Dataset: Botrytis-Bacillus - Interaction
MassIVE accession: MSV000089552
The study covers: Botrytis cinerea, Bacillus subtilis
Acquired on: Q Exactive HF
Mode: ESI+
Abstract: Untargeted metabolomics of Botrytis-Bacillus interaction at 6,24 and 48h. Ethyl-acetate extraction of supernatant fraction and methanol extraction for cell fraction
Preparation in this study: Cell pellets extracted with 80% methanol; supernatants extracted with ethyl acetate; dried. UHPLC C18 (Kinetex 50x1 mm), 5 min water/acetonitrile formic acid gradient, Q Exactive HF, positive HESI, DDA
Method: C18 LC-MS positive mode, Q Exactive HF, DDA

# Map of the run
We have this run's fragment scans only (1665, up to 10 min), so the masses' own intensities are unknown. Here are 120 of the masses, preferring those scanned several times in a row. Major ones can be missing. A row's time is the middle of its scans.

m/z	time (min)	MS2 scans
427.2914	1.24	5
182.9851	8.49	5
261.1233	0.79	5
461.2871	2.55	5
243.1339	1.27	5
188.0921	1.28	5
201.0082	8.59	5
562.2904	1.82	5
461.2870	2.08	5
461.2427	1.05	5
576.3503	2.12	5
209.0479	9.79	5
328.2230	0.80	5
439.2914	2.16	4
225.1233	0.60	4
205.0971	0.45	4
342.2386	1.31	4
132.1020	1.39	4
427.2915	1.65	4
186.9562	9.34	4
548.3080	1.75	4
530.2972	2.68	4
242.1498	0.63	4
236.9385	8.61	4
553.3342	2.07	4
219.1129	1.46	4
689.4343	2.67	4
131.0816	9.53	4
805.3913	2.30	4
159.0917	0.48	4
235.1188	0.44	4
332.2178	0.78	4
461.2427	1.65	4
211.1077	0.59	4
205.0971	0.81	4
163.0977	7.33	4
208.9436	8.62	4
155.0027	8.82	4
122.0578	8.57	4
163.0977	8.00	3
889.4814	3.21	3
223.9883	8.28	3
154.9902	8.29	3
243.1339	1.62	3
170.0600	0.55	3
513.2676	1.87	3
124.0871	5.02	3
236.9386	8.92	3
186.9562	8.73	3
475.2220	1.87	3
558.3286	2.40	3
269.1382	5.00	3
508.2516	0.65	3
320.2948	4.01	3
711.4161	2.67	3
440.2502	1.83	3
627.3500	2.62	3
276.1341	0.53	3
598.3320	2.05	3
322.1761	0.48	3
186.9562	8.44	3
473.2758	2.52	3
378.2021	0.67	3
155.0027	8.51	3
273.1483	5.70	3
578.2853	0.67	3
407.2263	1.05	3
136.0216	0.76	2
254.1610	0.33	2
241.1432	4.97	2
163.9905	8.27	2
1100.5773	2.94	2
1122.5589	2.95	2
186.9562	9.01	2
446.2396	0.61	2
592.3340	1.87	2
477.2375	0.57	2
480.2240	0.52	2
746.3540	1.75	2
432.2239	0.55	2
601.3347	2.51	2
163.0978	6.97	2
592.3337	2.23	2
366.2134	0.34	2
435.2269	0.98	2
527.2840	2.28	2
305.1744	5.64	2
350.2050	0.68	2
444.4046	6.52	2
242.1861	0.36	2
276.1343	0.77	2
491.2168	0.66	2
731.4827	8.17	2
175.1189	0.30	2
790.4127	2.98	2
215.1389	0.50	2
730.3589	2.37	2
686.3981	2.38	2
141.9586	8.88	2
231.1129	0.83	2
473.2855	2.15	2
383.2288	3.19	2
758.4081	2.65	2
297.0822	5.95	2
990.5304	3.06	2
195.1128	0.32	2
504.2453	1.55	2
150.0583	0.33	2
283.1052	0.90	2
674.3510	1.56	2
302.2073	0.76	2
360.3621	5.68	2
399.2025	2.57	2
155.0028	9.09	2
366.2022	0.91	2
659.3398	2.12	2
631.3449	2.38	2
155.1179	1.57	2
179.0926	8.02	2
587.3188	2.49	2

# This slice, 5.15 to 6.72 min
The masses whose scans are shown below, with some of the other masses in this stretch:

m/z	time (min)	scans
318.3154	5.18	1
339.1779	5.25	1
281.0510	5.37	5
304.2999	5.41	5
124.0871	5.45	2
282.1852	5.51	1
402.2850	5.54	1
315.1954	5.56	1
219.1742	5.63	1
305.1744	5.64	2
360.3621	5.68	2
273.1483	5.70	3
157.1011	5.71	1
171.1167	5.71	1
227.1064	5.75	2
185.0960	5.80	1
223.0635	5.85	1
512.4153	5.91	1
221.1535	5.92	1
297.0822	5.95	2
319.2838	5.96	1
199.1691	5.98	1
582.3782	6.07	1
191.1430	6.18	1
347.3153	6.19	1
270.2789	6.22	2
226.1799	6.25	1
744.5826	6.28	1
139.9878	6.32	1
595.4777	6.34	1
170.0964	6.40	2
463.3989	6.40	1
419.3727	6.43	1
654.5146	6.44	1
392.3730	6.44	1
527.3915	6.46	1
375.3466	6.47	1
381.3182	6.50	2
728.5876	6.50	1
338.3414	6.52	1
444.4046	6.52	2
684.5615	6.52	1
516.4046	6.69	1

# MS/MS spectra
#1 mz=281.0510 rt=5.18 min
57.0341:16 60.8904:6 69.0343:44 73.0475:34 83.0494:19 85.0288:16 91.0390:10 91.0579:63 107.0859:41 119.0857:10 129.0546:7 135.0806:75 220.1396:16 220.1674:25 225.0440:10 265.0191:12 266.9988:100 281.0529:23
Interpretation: Likely siloxane background ion.

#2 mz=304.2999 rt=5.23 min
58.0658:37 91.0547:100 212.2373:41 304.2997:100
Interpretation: Benzododecinium, CCCCCCCCCCCC[N+](C)(C)Cc1ccccc1 or a close isomer (C21H38N, [M]+). Likely class: Benzene and substituted derivatives.
Peaks:
58.0658: C3H8N+
91.0547: C7H7+
212.2373: C14H30N+ (C7H8 lost)
304.2997: C21H38N+ precursor

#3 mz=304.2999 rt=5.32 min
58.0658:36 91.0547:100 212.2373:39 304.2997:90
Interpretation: Benzododecinium, CCCCCCCCCCCC[N+](C)(C)Cc1ccccc1 or a close isomer (C21H38N, [M]+). Likely class: Benzene and substituted derivatives.
Peaks:
58.0658: C3H8N+
91.0547: C7H7+
212.2373: C14H30N+ (C7H8 lost)
304.2997: C21H38N+ precursor

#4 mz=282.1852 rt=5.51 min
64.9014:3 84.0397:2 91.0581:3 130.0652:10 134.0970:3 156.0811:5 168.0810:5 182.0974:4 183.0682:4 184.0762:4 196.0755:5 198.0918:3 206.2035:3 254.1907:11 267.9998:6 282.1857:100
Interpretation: Precursor loses CO to 254.1907. By mass alone: 156.0811 C11H10N+, 134.0970 C9H12N+, 130.0652 C9H8N+. Possible markers: 130.0652 (indole methylene). No formula scored well. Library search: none.

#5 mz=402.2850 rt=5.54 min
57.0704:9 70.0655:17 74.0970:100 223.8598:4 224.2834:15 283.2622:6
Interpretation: The ion is C21H40NO6+.
Peaks:
57.0704: C4H9+
70.0655: C4H8N+
74.0970: C4H12N+

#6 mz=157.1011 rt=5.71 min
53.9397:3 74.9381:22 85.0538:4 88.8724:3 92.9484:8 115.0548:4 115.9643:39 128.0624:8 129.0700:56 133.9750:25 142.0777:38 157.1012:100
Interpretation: Tentative composition C12H13+.
Peaks:
115.0548: C9H7+ (C3H6 lost)
128.0624: C10H8+•
129.0700: C10H9+ (C2H4 lost)
142.0777: C11H10+•
157.1012: C12H13+ precursor

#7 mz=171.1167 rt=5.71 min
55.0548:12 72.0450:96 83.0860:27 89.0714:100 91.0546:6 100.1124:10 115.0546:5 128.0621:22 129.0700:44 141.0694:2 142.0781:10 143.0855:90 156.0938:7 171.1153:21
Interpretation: The ion is C13H15+.
Peaks:
55.0548: C4H7+
83.0860: C6H11+ (C7H4 lost)
91.0546: C7H7+ (C6H8 lost)
115.0546: C9H7+ (C4H8 lost)
128.0621: C10H8+•
129.0700: C10H9+ (C3H6 lost)
143.0855: C11H11+ (C2H4 lost)
171.1153: C13H15+ precursor

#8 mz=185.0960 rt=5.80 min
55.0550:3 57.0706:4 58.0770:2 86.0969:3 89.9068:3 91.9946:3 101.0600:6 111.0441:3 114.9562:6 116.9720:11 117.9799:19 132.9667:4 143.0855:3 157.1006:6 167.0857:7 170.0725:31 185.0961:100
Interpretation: Precursor loses H2O to 167.0857, CO to 157.1006. By mass alone: 143.0855 C11H11+. No formula scored well. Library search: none.

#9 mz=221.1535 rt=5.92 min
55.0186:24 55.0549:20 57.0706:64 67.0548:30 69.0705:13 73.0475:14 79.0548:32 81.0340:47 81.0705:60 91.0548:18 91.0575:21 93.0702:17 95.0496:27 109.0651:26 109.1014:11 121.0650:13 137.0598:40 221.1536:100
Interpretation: The ion is C14H21O2+.
Peaks:
55.0186: C3H3O+
55.0549: C4H7+
57.0706: C4H9+
67.0548: C5H7+
69.0705: C5H9+
79.0548: C6H7+
81.0340: C5H5O+
81.0705: C6H9+
91.0548: C7H7+
93.0702: C7H9+
95.0496: C6H7O+
109.0651: C7H9O+
109.1014: C8H13+
121.0650: C8H9O+
137.0598: C8H9O2+ (C6H12 lost)
221.1536: C14H21O2+ precursor

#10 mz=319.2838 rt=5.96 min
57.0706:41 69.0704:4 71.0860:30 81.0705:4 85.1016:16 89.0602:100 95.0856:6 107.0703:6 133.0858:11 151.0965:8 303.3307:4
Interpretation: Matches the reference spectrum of Triethylene Glycol Monododecyl Ether. Formula C18H38O4, ion [M+H]+, structure CCCCCCCCCCCCOCCOCCOCCO. Branching and double-bond position are not determined by this spectrum.
Peaks:
57.0706: C4H9+
71.0860: C5H11+
85.1016: C6H13+
107.0703: C4H11O3+
151.0965: C6H15O4+

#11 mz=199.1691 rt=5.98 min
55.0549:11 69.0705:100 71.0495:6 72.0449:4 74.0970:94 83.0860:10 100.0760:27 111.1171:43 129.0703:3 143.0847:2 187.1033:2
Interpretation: The ion is C12H23O2+.
Possible structures (probability):
CC(C)C(=O)OCC(C)(C)C(O)C(C)C as [M+H-H2O]+ (0.12)
[(E)-6-methylhept-4-enyl] 2-methylpropanoate, CC(C)C=CCCCOC(=O)C(C)C as [M+H]+ (0.03)
not listed (0.85)
Peaks:
55.0549: C4H7+
69.0705: C5H9+
71.0495: C4H7O+
83.0860: C6H11+
111.1171: C8H15+ (C4H8O2 lost)

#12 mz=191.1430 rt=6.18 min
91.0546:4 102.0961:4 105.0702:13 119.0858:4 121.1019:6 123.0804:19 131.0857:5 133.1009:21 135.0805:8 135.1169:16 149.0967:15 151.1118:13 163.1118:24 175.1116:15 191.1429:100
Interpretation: The ion is C13H19O+.
Peaks:
91.0546: C7H7+
105.0702: C8H9+ (C5H10O lost)
119.0858: C9H11+ (C4H8O lost)
121.1019: C9H13+ (C4H6O lost)
123.0804: C8H11O+ (C5H8 lost)
131.0857: C10H11+ (C3H8O lost)
133.1009: C10H13+ (C3H6O lost)
135.0805: C9H11O+ (C4H8 lost)
135.1169: C10H15+ (C3H4O lost)
149.0967: C10H13O+ (C3H6 lost)
151.1118: C10H15O+ (C3H4 lost)
163.1118: C11H15O+ (C2H4 lost)
175.1116: C12H15O+ (CH4 lost)
191.1429: C13H19O+ precursor

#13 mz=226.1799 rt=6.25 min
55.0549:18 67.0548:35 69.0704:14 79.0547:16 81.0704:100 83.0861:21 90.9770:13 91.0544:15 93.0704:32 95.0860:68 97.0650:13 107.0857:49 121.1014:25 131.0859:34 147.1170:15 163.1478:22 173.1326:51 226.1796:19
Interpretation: The ion is C13H24NO2+.
Peaks:
55.0549: C4H7+
67.0548: C5H7+
69.0704: C5H9+
79.0547: C6H7+
81.0704: C6H9+
83.0861: C6H11+
91.0544: C7H7+
93.0704: C7H9+
95.0860: C7H11+
97.0650: C6H9O+
107.0857: C8H11+
121.1014: C9H13+
131.0859: C10H11+
147.1170: C11H15+
163.1478: C12H19+ (CH5NO2 lost)
173.1326: C13H17+ (2 H2O + NH3 lost)
226.1796: C13H24NO2+ precursor

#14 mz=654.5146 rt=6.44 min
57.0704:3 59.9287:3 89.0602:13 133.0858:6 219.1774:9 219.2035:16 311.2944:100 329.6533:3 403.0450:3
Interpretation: [M+NH4]+ of C34H68O10; a weak lead is CCCCCCCCCCCCCCCCCC(=O)OCCOCCOCCOCCOCCOCCOCCOCCO or something close to it. Likely class: Fatty Acyls.
Peaks:
311.2944: C20H39O2+

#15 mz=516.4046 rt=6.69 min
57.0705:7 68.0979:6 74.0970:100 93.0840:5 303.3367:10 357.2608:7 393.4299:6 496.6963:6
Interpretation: Tentative composition C32H54NO4+.
Peaks:
57.0705: C4H9+
74.0970: C4H12N+

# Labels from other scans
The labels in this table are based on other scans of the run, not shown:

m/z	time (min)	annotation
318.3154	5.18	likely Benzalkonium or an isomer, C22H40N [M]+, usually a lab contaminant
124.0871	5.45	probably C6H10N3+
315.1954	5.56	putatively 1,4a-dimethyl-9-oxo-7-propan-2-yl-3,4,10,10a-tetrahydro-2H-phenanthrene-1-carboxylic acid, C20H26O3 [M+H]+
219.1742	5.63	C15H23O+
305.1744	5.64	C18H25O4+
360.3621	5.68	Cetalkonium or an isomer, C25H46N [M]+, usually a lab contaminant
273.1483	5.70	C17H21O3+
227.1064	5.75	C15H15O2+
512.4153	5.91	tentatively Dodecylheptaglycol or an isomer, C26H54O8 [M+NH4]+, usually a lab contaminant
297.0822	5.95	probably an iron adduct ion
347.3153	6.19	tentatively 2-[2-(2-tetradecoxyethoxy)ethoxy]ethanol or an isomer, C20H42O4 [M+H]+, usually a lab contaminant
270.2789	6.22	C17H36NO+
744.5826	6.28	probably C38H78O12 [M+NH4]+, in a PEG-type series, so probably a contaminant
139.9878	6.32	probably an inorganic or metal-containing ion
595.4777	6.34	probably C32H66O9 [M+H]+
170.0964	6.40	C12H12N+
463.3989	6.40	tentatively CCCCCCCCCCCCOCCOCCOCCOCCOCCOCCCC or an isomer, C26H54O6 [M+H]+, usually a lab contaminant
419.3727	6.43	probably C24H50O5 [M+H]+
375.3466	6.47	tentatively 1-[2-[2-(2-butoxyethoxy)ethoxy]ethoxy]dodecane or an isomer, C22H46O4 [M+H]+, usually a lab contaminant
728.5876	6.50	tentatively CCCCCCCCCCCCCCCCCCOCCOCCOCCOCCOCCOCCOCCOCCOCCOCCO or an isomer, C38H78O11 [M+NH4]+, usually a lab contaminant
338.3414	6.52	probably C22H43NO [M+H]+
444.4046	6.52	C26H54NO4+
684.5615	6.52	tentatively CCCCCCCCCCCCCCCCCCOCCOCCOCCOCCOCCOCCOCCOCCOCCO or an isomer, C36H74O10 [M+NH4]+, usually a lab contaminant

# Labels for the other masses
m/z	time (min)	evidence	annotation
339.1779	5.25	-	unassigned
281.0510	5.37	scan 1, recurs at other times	probably a siloxane background ion (perhaps background, or a peak's tail)
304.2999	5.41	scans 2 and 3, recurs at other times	Benzododecinium or an isomer, C21H38N [M]+, usually a lab contaminant (perhaps background, or a peak's tail)
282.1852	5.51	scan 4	unassigned
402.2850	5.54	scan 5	C21H40NO6+
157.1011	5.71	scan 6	tentatively C12H13+
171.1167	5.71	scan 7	C13H15+
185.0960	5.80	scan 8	unassigned
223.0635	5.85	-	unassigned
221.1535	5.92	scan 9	C14H21O2+
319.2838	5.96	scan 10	putatively Triethylene Glycol Monododecyl Ether or an isomer, C18H38O4 [M+H]+, usually a lab contaminant
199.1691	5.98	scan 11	C12H23O2+
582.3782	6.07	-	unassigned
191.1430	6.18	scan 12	C13H19O+
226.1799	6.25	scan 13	C13H24NO2+
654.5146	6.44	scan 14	tentatively CCCCCCCCCCCCCCCCCC(=O)OCCOCCOCCOCCOCCOCCOCCOCCO or an isomer, C34H68O10 [M+NH4]+, usually a lab contaminant
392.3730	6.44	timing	probably [M+NH4]+ of the molecule that gives 375.3466 (C22H46O4), usually a lab contaminant
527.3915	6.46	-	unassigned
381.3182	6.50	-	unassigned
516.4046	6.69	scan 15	tentatively C32H54NO4+

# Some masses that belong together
- At 6.47 min, 2 masses probably come from one molecule, tentatively 1-[2-[2-(2-butoxyethoxy)ethoxy]ethoxy]dodecane or an isomer (C22H46O4), usually a lab contaminant: 375.3466 [M+H]+ and 392.3730 [M+NH4]+.